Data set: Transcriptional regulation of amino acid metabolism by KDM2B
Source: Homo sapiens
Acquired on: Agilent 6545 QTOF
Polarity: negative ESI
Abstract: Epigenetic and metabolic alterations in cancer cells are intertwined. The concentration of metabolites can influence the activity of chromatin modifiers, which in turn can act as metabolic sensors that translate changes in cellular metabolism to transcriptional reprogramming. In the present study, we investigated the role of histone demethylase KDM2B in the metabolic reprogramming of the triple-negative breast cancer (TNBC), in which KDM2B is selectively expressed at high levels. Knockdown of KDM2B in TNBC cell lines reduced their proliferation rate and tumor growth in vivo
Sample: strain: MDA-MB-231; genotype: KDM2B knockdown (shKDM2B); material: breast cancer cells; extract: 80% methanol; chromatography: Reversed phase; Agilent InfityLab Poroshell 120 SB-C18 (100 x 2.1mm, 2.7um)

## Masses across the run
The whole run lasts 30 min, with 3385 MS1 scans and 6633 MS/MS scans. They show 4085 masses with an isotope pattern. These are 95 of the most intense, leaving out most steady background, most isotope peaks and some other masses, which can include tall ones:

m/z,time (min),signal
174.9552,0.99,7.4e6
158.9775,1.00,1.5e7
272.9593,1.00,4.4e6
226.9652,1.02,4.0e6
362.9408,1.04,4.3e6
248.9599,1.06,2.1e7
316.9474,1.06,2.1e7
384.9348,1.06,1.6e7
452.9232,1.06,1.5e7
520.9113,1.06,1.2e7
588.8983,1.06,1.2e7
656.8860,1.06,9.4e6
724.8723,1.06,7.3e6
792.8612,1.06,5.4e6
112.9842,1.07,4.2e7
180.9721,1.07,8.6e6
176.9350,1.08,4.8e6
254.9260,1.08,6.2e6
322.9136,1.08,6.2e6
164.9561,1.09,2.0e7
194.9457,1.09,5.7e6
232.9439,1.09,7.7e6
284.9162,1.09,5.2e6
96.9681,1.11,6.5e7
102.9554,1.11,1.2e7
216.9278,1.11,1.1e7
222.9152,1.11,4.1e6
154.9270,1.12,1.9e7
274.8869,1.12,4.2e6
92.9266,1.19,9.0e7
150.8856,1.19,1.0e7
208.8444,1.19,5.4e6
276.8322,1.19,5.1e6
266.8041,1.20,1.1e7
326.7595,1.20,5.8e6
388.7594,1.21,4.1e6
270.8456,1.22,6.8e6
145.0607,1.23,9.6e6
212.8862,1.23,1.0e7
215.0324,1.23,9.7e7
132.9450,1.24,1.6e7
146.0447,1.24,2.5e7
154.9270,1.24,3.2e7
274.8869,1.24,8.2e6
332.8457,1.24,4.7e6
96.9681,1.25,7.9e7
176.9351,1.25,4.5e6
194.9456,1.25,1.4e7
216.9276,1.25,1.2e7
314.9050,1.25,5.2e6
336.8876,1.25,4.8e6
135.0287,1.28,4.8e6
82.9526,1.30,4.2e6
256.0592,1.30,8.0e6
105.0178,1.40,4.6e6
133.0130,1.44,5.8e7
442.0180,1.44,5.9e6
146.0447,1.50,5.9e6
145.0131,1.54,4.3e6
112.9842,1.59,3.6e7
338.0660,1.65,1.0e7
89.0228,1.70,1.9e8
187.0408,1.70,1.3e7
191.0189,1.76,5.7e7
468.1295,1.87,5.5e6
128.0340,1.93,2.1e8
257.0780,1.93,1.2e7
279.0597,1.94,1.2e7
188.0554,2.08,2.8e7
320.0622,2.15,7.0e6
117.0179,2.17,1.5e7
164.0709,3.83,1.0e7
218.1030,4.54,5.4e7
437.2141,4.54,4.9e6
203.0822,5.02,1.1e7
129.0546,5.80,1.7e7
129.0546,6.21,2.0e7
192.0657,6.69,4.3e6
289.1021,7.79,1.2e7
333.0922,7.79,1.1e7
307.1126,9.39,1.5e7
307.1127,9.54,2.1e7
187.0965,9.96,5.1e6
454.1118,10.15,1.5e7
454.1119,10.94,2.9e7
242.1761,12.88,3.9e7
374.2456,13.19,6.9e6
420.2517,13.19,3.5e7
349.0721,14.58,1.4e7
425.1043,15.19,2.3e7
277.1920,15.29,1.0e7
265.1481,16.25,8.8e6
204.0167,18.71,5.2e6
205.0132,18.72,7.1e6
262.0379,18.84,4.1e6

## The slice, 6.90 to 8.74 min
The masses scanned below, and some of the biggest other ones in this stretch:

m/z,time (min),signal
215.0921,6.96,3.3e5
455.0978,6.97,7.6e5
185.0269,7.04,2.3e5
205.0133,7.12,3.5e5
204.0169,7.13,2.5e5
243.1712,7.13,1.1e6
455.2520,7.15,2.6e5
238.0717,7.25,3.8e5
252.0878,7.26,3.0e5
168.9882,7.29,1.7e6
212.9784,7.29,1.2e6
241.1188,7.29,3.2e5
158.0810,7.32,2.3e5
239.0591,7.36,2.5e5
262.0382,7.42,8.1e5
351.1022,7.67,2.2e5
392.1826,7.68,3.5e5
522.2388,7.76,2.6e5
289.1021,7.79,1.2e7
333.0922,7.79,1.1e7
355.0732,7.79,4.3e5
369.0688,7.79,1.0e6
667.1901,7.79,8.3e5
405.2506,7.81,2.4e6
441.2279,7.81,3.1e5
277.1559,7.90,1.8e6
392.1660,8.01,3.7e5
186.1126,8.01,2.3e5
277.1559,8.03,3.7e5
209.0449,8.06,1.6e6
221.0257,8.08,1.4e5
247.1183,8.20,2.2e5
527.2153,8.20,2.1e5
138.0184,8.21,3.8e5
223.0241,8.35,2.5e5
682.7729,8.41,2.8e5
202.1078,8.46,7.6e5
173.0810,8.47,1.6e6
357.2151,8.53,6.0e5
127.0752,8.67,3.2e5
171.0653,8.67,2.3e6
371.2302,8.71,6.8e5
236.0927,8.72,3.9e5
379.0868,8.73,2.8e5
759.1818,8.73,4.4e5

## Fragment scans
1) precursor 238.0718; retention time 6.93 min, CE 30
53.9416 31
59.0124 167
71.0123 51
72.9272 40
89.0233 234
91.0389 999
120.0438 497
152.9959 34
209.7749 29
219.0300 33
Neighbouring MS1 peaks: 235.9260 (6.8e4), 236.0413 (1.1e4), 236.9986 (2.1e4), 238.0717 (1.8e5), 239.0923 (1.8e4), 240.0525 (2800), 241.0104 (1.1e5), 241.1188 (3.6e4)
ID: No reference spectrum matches. No confident formula.

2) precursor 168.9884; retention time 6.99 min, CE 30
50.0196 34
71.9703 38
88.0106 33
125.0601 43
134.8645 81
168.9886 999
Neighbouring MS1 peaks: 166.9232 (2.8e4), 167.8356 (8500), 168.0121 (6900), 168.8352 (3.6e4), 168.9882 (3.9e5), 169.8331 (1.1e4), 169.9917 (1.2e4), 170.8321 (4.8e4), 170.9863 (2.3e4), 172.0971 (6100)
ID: Reads as inorganic or metal-containing ion. A better scan would help confirm this. (p = 0.78)

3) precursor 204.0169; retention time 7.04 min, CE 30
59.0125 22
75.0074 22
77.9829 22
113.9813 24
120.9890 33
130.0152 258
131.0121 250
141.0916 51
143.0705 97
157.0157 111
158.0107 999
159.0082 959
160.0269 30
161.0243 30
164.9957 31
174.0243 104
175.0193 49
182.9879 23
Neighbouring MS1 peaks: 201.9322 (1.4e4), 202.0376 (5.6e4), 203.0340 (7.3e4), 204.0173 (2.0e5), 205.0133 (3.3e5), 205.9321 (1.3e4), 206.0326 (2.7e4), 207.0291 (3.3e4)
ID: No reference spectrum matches. No confident formula. Neutral losses: CH2O2 to 158.0107, C2H2O3 to 130.0152.

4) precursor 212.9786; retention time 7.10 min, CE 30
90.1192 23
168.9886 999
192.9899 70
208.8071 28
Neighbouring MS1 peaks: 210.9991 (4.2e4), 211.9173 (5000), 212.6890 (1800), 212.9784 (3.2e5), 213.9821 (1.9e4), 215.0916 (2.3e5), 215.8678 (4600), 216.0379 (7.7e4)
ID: [M-H]- of C4HF7O2, probably PFBA, O=C(O)C(F)(F)C(F)(F)C(F)(F)F. (p = 0.76).
Candidates for C4HF7O2 [M-H]-, with the chance of each:
- PFBA, O=C(O)C(F)(F)C(F)(F)C(F)(F)F (0.76)
- none of these (0.24)
Assigned peaks:
- m/z 168.9886 C3F7- (CO2 lost)

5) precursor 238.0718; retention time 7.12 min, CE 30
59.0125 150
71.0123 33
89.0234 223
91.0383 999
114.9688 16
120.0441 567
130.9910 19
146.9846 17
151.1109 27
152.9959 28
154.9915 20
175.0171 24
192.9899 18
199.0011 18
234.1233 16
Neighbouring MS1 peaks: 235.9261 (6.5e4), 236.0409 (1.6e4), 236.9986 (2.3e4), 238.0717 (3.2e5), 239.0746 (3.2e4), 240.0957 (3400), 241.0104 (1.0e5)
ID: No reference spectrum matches. No confident formula.

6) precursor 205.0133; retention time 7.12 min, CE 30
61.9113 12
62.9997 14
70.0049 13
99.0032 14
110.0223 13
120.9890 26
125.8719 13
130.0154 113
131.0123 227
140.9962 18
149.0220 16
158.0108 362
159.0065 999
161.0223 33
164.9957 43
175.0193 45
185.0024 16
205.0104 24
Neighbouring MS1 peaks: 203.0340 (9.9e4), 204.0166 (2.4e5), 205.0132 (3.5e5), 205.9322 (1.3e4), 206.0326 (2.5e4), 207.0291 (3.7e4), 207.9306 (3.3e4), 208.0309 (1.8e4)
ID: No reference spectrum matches. Formula candidates: C4H6N4O4P-, score 0.51. Neutral losses: CH2O2 to 159.0065, C2H2O3 to 131.0123.

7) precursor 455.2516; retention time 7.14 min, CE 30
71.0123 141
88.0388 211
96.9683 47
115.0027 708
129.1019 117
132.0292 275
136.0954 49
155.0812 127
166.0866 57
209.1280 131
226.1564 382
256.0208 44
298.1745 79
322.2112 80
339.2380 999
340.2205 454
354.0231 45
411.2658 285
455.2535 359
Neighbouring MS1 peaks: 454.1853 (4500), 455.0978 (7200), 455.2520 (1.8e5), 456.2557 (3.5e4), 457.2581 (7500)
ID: Likely formula C21H36N4O7 ([M-H]-, ion C21H35N4O7-). (p = 0.96).
Assigned peaks:
- m/z 88.0388 C3H6NO2-
- m/z 115.0027 C4H3O4-
- m/z 129.1019 C6H13N2O-
- m/z 132.0292 C4H6NO4-
- m/z 155.0812 C7H11N2O2-
- m/z 166.0866 C9H12NO2-
- m/z 209.1280 C11H17N2O2-
- m/z 298.1745 C14H24N3O4- (C7H11NO3 lost)
- m/z 322.2112 C17H28N3O3- (C4H7NO4 lost)
- m/z 339.2380 C17H31N4O3- (C4H4O4 lost)
- m/z 340.2205 C17H30N3O4- (C4H5NO3 lost)

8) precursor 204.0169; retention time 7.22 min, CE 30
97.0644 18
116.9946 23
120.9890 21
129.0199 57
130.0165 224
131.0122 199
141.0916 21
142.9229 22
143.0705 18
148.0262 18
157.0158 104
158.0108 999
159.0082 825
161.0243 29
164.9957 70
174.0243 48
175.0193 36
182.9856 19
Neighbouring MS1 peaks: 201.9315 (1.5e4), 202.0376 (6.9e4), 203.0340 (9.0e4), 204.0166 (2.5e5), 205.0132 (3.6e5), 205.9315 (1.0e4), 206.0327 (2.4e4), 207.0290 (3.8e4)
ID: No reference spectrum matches. No confident formula. Neutral losses: CH2O2 to 158.0108, C2H2O3 to 130.0165.

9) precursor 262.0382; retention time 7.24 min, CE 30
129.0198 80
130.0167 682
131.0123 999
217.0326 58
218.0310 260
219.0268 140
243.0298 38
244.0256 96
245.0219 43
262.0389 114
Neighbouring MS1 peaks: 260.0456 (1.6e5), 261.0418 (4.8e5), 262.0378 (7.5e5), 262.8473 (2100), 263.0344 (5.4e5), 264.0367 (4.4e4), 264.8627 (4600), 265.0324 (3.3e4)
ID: Reads as metal adduct ion. (p = 0.60)

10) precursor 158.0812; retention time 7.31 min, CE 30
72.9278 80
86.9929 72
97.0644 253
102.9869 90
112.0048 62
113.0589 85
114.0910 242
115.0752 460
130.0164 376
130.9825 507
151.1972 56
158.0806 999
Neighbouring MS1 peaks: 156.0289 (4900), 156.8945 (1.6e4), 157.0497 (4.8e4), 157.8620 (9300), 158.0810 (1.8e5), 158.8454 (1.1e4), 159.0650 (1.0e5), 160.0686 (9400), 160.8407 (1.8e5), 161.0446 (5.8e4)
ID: Likely formula C7H13NO3 ([M-H]-, ion C7H12NO3-).

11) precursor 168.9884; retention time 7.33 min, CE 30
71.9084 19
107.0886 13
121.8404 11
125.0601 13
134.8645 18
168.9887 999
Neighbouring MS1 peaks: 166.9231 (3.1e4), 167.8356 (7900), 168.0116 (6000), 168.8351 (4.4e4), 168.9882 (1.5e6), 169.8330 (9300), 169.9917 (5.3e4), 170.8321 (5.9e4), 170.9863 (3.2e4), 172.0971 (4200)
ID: This mass peaks at the same time as that of scan 4, whose fragments include this mass, so it may be a piece formed before the scan. From this scan alone: Reads as inorganic or metal-containing ion. (p = 0.65)

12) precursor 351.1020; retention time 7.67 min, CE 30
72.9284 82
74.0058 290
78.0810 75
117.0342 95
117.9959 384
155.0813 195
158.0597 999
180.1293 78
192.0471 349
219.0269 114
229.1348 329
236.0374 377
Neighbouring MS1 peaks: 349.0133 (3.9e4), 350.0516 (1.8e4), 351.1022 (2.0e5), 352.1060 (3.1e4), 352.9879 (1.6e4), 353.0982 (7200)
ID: Likely formula C16H20N2O5S ([M-H]-, ion C16H19N2O5S-). (p = 0.90).
Candidates for C16H20N2O5S [M-H]-, with the chance of each:
- Benzylpenicilloic acid, CC1(C)SC(C(NC(=O)Cc2ccccc2)C(=O)O)NC1C(=O)O (0.45)
- CC1(C)SC(C(C(O)=NCC(=O)O)c2ccccc2)NC1C(=O)O (0.06)
- CC1(C)C(C(=O)O)N2C(=O)C(NC(=O)Cc3ccccc3)C2[SH]1O (0.05)
- none of these (0.44)
Assigned peaks:
- m/z 74.0058 C2H4NS-
- m/z 117.0342 C8H5O-
- m/z 117.9959 C3H4NO2S-
- m/z 155.0813 C7H11N2O2- (C9H8O3S lost)
- m/z 158.0597 C10H8NO- (C6H11NO4S lost)
- m/z 192.0471 C10H10NOS- (C6H9NO4 lost)
- m/z 236.0374 C11H10NO3S- (C5H9NO2 lost)

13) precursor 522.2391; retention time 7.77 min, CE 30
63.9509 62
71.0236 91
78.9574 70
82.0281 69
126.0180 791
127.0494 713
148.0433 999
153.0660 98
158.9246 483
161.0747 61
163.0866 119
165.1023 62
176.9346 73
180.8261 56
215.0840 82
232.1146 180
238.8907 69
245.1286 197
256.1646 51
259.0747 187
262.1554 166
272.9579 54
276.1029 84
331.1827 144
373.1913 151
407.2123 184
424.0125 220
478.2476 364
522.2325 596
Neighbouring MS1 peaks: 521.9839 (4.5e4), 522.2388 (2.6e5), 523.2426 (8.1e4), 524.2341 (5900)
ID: Likely formula C24H37N5O6S ([M-H]-, ion C24H36N5O6S-). (p = 0.97).
Candidates for C24H37N5O6S [M-H]-, with the chance of each:
- CSCCC(NC(=O)C(CCC(N)=O)NC(=O)C(NC(=O)C(N)Cc1ccccc1)C(C)C)C(=O)O (in silico) (0.19)
- none of these (0.81)
Assigned peaks:
- m/z 71.0236 C2H3N2O-
- m/z 126.0180 C5H4NO3-
- m/z 148.0433 C5H10NO2S-
- m/z 153.0660 C7H9N2O2-
- m/z 161.0747 C6H13N2OS-
- m/z 163.0866 C9H11N2O-
- m/z 165.1023 C9H13N2O-
- m/z 232.1146 C14H18NS-
- m/z 245.1286 C14H17N2O2-
- m/z 256.1646 C12H22N3O3-
- m/z 262.1554 C16H22O3-•
- m/z 331.1827 C19H27N2OS- (C5H9N3O5 lost)
- m/z 373.1913 C19H27N5OS-•
- m/z 407.2123 C23H29N5S-•
- m/z 522.2325 C24H36N5O6S- precursor

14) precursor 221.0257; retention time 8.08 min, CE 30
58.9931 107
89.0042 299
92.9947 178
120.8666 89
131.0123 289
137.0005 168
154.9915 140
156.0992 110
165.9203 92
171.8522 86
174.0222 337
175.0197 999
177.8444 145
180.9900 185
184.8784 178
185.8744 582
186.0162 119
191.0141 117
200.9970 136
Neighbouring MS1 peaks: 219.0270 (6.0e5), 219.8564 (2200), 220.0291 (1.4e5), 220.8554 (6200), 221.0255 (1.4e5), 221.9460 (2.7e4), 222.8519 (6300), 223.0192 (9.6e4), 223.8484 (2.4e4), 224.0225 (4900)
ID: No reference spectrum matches. No confident formula. Neutral losses: CH2O to 191.0141, CH2O2 to 175.0197.

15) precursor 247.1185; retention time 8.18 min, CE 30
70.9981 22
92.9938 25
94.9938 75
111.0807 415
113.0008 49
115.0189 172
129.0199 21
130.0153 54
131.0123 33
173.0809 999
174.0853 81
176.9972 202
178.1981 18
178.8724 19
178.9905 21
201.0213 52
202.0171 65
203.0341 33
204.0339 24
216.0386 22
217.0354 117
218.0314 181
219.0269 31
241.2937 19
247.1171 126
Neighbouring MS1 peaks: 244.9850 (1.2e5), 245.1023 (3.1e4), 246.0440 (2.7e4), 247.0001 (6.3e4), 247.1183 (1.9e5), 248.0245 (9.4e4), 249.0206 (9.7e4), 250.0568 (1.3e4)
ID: Composition C11H19O6-; not identified further. (p = 0.98).
Assigned peaks:
- m/z 111.0807 C7H11O- (C4H8O5 lost)
- m/z 173.0809 C8H13O4- (C3H6O2 lost)
- m/z 247.1171 C11H19O6- precursor

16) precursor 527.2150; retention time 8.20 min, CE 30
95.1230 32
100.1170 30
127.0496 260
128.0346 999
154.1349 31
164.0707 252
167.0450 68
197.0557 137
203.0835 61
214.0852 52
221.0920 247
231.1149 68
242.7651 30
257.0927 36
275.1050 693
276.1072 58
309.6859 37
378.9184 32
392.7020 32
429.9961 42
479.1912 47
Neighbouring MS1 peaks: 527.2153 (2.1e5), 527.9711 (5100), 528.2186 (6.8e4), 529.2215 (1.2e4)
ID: Likely formula C26H32N4O8 ([M-H]-, ion C26H31N4O8-). (p = 0.98).
Candidates for C26H32N4O8 [M-H]-, with the chance of each:
- NC(Cc1ccccc1)C(=O)NC(CO)C(=O)NC(CCC(=O)O)C(=O)NC(Cc1ccccc1)C(=O)O (in silico) (0.14)
- none of these (0.86)
Assigned peaks:
- m/z 127.0496 C5H7N2O2-
- m/z 128.0346 C5H6NO3-
- m/z 164.0707 C9H10NO2-
- m/z 167.0450 C7H7N2O3-
- m/z 197.0557 C8H9N2O4-
- m/z 214.0852 C13H12NO2-
- m/z 221.0920 C11H13N2O3-
- m/z 275.1050 C19H15O2-
- m/z 479.1912 C25H27N4O6- (CH4O2 lost)

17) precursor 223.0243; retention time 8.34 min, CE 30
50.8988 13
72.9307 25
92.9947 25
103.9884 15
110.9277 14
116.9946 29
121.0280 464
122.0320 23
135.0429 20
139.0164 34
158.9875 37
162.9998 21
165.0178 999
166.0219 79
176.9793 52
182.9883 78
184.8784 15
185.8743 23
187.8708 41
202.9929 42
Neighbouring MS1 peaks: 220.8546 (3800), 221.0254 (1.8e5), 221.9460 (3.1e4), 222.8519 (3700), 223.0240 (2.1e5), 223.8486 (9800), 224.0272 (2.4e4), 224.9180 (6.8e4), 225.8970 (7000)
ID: Likely formula C10H8O6 ([M-H]-, ion C10H7O6-). (p = 0.95).
Candidates for C10H8O6 [M-H]-, with the chance of each:
- 4-(carboxymethoxycarbonyl)benzoic acid, O=C(O)COC(=O)c1ccc(C(=O)O)cc1 (in silico) (0.08)
- O=C1OCC(O)(O)OC(=O)c2ccc1cc2 (0.08)
- 3-(carboxymethoxycarbonyl)benzoic acid, O=C(O)COC(=O)c1cccc(C(=O)O)c1 (0.08)
- O=C1OC(O)C(O)OC(=O)c2ccc1cc2 (0.05)
- none of these (0.71)
Assigned peaks:
- m/z 121.0280 C7H5O2- (C3H2O4 lost)
- m/z 165.0178 C8H5O4- (C2H2O2 lost)

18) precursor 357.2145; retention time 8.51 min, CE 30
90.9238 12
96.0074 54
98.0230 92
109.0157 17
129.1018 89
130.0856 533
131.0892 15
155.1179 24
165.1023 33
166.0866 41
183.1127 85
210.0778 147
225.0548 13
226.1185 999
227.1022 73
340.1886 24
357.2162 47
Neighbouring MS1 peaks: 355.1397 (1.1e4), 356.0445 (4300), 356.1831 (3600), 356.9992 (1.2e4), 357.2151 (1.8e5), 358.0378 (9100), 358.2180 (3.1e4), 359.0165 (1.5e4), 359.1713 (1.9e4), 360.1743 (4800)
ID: Composition C16H29N4O5-; not identified further. (p = 1.00).
Assigned peaks:
- m/z 129.1018 C6H13N2O-
- m/z 130.0856 C6H12NO2-
- m/z 166.0866 C9H12NO2- (C7H17N3O3 lost)
- m/z 183.1127 C9H15N2O2- (C7H14N2O3 lost)
- m/z 210.0778 C13H10N2O-•
- m/z 226.1185 C10H16N3O3- (C6H13NO2 lost)
- m/z 227.1022 C10H15N2O4- (C6H14N2O lost)

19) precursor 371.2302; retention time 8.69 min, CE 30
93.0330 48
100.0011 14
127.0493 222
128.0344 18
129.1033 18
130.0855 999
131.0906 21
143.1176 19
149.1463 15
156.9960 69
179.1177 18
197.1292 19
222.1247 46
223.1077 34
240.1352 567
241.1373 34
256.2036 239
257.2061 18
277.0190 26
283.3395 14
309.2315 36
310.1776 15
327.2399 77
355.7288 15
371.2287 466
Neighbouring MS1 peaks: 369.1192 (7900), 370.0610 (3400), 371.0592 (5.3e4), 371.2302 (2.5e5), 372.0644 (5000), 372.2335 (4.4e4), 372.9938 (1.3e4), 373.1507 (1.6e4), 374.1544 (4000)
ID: Composition C17H31N4O5-; not identified further. (p = 0.99).
Assigned peaks:
- m/z 93.0330 C6H5O-
- m/z 130.0855 C6H12NO2-
- m/z 240.1352 C13H20O4-•
- m/z 371.2287 C17H31N4O5- precursor

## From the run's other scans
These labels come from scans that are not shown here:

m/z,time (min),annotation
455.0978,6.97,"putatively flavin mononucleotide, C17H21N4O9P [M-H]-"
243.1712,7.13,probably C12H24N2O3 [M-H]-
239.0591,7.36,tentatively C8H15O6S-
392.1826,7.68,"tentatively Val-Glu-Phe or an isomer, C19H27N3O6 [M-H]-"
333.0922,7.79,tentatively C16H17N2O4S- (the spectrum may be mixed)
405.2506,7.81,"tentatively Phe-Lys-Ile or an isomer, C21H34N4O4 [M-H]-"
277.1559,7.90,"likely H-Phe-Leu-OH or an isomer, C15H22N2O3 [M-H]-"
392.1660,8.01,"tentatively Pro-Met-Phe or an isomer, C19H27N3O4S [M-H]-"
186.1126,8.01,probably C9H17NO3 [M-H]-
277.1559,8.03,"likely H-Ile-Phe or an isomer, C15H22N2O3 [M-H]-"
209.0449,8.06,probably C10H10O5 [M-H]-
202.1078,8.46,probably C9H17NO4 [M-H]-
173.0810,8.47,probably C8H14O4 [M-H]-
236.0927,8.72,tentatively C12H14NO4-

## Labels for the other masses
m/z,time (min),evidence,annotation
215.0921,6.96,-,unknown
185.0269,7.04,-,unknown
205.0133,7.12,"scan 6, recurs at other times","unknown (perhaps background, or a peak's tail)"
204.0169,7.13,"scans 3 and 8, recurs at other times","unknown (perhaps background, or a peak's tail)"
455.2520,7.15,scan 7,probably C21H36N4O7 [M-H]-
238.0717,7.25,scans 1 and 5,unknown
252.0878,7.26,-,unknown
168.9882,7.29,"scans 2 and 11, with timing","probably an in-source fragment of the molecule that gives 212.9784 (likely PFBA), usually a lab contaminant"
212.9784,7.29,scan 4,"likely PFBA, C4HF7O2 [M-H]-, usually a lab contaminant"
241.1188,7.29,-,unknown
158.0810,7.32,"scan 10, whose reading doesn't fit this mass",unknown
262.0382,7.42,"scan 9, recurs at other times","probably a metal adduct ion (perhaps background, or a peak's tail)"
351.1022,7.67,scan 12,probably C16H20N2O5S [M-H]-
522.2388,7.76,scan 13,probably C24H37N5O6S [M-H]-
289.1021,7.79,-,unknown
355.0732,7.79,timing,probably [M+Na-2H]- of the molecule that gives 333.0922 (tentatively C16H18N2O4S)
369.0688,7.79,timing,probably [M+Cl]- of the molecule that gives 333.0922 (tentatively C16H18N2O4S)
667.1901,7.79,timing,probably [2M-H]- of the molecule that gives 333.0922 (tentatively C16H18N2O4S)
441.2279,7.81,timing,probably [M+Cl]- of the molecule that gives 405.2506 (tentatively Phe-Lys-Ile or an isomer)
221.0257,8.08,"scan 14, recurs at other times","unknown (perhaps background, or a peak's tail)"
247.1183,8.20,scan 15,C11H19O6-
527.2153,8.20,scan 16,probably C26H32N4O8 [M-H]-
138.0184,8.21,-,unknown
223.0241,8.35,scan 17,probably C10H8O6 [M-H]-
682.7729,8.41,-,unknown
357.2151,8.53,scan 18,C16H29N4O5-
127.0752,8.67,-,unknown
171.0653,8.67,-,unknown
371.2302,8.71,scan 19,C17H31N4O5-
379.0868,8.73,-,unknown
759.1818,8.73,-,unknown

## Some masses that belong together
- At 7.29 min, 2 masses probably come from one molecule, likely PFBA (C4HF7O2), usually a lab contaminant: 212.9784 [M-H]- and 168.9882 fragment.
- At 7.79 min, 4 masses probably come from one molecule, C16H18N2O4S: 333.0922 [M-H]-, 369.0688 [M+Cl]-, 355.0732 [M+Na-2H]- and 667.1901 [2M-H]-.
- At 7.81 min, 2 masses probably come from one molecule, tentatively Phe-Lys-Ile or an isomer (C21H34N4O4): 405.2506 [M-H]- and 441.2279 [M+Cl]-.